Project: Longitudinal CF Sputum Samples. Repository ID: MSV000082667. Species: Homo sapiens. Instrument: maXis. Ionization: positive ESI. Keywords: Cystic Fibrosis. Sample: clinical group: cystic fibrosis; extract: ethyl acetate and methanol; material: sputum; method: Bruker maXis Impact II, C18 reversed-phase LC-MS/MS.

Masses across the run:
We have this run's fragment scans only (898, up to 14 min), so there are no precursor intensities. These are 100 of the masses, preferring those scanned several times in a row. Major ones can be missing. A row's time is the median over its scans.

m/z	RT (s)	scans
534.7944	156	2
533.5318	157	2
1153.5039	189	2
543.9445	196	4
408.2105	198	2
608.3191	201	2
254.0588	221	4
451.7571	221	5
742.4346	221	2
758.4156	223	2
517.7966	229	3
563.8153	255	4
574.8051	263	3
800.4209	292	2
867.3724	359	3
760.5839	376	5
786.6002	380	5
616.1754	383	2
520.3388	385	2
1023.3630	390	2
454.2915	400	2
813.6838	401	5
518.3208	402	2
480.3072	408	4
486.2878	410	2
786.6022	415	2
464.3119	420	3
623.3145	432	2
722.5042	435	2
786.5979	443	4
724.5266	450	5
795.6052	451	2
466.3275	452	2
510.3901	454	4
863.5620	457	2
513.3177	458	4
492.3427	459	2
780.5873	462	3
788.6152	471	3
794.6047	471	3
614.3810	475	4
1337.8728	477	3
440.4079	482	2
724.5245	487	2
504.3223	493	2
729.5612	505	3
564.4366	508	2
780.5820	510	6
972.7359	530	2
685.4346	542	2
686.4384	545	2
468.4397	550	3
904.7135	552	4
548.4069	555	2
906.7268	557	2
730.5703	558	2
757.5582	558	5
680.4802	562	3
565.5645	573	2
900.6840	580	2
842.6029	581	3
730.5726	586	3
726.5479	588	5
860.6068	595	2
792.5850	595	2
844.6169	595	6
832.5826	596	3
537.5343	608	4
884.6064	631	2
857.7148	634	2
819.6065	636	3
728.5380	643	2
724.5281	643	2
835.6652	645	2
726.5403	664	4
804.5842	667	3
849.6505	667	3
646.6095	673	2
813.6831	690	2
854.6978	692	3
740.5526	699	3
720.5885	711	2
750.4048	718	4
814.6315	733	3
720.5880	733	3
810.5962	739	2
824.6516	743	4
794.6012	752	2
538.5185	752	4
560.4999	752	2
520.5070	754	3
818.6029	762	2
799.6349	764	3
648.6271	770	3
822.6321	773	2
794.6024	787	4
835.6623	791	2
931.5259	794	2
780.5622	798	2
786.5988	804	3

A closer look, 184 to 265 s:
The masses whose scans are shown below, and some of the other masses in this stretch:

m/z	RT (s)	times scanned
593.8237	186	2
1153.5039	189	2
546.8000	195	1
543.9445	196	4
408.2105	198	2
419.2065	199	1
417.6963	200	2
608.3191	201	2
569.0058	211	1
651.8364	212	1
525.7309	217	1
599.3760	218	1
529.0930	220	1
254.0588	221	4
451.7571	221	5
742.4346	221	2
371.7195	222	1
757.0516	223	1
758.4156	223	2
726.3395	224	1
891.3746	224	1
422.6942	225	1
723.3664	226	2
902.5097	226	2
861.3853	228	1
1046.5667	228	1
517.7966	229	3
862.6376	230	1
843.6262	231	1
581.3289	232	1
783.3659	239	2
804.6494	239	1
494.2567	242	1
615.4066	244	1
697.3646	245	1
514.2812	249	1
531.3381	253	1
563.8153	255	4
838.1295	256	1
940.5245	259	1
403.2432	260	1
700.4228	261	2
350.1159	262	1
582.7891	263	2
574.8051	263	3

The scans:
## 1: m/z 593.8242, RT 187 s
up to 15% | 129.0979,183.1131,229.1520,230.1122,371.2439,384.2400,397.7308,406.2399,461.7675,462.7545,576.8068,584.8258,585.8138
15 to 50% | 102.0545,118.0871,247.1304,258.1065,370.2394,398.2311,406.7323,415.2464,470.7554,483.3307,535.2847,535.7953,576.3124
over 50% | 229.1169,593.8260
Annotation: Fragments with one fitting formula: 118.0871 C5H12NO2+, 102.0545 C4H8NO2+.

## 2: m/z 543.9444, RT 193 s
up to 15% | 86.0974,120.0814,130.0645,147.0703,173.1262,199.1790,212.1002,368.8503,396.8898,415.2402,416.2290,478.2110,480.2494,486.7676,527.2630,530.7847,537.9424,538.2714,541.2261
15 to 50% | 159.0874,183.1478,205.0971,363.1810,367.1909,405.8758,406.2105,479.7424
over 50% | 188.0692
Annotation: Fragments with one fitting formula: 120.0814 C8H10N+, 86.0974 C5H12N+.

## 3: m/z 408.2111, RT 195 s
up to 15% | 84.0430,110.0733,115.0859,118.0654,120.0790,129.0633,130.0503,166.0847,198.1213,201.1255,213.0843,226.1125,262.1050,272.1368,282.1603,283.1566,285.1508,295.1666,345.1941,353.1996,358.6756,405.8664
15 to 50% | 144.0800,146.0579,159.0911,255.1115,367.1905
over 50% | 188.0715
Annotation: Fragments with one fitting formula: 118.0654 C8H8N+, 115.0859 C5H11N2O+.

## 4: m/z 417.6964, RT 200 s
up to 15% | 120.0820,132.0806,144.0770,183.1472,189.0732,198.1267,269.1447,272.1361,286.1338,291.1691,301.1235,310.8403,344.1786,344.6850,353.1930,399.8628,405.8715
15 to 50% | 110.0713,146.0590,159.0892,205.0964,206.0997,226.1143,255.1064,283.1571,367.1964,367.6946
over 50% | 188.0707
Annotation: Fragments with one fitting formula: 132.0806 C9H10N+.

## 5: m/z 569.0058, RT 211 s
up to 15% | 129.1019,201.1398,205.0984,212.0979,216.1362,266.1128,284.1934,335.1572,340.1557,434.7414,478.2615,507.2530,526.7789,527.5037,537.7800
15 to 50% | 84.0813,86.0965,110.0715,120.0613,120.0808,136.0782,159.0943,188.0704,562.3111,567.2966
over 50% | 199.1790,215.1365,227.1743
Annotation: Fragments with one fitting formula: 120.0808 C8H10N+, 86.0965 C5H12N+, 84.0813 C5H10N+.

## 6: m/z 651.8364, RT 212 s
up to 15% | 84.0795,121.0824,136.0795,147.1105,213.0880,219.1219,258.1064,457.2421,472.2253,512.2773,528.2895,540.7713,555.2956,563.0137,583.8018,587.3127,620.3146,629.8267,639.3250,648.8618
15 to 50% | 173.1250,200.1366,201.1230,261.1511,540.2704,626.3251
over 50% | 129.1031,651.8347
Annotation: Fragments with one fitting formula: 129.1031 C6H13N2O+, 84.0795 C5H10N+.

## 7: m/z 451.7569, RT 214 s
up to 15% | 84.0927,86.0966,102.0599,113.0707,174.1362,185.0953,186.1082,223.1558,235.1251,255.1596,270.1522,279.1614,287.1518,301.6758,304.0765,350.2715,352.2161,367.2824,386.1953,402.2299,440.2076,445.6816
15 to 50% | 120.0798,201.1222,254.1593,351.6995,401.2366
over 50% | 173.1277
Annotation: Fragments with one fitting formula: 113.0707 C5H9N2O+, 86.0966 C5H12N+.

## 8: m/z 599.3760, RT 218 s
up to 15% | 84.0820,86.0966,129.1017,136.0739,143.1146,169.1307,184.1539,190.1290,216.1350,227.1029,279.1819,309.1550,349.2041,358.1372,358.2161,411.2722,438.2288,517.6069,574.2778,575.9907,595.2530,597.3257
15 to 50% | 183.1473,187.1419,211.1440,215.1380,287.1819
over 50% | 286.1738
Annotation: Tentative composition C28H51N6O8+. The call may need more than this one scan.

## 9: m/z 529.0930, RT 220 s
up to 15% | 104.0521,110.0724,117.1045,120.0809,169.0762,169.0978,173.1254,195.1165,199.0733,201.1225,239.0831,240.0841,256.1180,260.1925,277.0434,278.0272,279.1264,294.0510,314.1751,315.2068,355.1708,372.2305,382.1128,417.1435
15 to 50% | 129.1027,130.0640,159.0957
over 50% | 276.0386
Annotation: Likely formula C10H11N3O3S ([2M+Na]+, ion C20H22N6NaO6S2+). Likely class: Benzene and substituted derivatives. Another ion of the same compound would help confirm this.

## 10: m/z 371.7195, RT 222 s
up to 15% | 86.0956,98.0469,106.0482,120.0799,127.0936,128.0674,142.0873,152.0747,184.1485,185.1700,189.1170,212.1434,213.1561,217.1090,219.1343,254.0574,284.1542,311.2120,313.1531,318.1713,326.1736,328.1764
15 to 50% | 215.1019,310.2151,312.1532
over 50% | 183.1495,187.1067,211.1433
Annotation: Fragments with one fitting formula: 142.0873 C7H12NO2+, 106.0482 C3H8NO3+, 86.0956 C5H12N+.

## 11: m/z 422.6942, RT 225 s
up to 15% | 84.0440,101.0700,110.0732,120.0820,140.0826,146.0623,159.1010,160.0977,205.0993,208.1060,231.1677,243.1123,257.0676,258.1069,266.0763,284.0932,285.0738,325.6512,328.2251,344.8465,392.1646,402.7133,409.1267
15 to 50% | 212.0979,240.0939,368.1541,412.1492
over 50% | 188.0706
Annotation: Fragments with one fitting formula: 101.0700 C4H9N2O+.

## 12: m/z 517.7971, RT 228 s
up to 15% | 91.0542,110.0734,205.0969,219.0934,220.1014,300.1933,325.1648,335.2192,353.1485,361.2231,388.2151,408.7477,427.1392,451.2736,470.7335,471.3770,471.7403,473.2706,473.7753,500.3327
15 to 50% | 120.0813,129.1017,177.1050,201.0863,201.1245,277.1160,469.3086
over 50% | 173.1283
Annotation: Fragments with one fitting formula: 120.0813 C8H10N+, 91.0542 C7H7+.

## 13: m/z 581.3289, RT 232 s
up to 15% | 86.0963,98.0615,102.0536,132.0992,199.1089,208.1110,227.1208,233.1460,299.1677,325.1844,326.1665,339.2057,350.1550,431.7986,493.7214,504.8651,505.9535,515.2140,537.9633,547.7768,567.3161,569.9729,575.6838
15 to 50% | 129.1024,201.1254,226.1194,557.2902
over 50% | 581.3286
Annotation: Fragments with one fitting formula: 102.0536 C4H8NO2+, 86.0963 C5H12N+.

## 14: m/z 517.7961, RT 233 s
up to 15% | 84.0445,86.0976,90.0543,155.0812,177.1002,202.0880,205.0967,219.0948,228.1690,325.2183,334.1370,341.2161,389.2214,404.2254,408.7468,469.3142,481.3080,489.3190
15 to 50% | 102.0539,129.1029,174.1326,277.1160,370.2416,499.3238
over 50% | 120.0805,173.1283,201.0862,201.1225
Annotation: Fragments with one fitting formula: 129.1029 C6H13N2O+, 120.0805 C8H10N+, 102.0539 C4H8NO2+, 86.0976 C5H12N+, 84.0445 C4H6NO+.

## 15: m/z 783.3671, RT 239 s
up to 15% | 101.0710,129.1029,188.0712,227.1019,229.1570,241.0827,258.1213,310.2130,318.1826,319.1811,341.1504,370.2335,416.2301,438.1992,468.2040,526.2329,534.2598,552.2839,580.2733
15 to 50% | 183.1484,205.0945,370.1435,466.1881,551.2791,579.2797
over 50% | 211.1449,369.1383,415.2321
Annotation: Fragments with one fitting formula: 129.1029 C6H13N2O+, 101.0710 C4H9N2O+.

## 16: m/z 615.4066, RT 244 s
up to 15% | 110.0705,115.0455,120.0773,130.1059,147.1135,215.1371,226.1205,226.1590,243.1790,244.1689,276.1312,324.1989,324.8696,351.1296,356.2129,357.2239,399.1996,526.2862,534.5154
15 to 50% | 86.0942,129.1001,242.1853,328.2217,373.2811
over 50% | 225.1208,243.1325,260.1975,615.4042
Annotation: Peaks explained: 328.2217 C16H30N3O4+, 242.1853 C12H24N3O2+. Likely formula C29H54N6O8 ([M+H]+, ion C29H55N6O8+).

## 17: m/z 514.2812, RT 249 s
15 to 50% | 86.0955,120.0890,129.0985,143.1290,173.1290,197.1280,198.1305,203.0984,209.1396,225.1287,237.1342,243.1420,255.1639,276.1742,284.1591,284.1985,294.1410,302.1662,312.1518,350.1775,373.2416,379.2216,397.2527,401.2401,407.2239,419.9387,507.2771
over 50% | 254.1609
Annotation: Fragments with one fitting formula: 86.0955 C5H12N+.

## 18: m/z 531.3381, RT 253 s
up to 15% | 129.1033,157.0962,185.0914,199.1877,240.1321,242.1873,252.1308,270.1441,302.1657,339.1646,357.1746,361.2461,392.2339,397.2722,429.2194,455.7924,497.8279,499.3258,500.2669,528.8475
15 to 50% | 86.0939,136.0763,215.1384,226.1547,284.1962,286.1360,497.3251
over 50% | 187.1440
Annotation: Fragments with one fitting formula: 136.0763 C8H10NO+, 129.1033 C6H13N2O+.

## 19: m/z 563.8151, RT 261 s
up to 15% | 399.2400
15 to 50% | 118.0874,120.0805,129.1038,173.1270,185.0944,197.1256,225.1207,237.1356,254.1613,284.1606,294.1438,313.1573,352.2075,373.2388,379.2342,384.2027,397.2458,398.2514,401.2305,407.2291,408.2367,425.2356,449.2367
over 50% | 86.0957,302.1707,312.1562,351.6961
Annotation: Fragments with one fitting formula: 120.0805 C8H10N+, 118.0874 C5H12NO2+, 86.0957 C5H12N+.

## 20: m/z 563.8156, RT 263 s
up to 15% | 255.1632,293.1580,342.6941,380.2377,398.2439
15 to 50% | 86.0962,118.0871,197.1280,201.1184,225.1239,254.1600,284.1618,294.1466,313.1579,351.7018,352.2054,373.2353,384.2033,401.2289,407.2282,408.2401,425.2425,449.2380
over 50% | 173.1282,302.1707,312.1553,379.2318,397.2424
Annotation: Fragments with one fitting formula: 118.0871 C5H12NO2+, 86.0962 C5H12N+.

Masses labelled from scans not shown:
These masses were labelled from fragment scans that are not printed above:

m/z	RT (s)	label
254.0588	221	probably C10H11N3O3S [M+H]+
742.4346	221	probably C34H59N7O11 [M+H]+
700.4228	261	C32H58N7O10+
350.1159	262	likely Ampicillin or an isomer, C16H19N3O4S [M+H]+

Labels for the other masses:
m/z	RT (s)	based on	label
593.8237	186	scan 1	unknown
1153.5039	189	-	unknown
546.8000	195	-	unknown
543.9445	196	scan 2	unknown
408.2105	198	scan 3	unknown
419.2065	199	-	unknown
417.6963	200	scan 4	unknown
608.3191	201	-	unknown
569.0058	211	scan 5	unknown
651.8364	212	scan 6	unknown
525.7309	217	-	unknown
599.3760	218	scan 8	tentatively C28H51N6O8+
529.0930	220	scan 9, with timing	probably [2M+Na]+ of the molecule that gives 254.0588 (C10H11N3O3S)
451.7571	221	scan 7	unknown
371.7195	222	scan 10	unknown
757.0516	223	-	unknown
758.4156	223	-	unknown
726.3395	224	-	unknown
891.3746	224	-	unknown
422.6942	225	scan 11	unknown
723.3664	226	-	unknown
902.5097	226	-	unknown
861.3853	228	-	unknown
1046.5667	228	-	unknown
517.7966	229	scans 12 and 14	unknown
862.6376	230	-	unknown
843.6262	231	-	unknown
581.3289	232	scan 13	unknown
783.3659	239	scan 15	unknown
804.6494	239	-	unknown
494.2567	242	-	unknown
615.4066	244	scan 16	probably C29H54N6O8 [M+H]+
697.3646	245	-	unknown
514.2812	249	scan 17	unknown
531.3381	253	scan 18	unknown
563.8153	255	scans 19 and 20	unknown
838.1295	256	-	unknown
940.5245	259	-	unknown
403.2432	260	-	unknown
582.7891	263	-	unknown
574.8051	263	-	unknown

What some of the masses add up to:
- At 221 s, 2 masses probably come from one molecule, C10H11N3O3S: 254.0588 [M+H]+ and 529.0930 [2M+Na]+.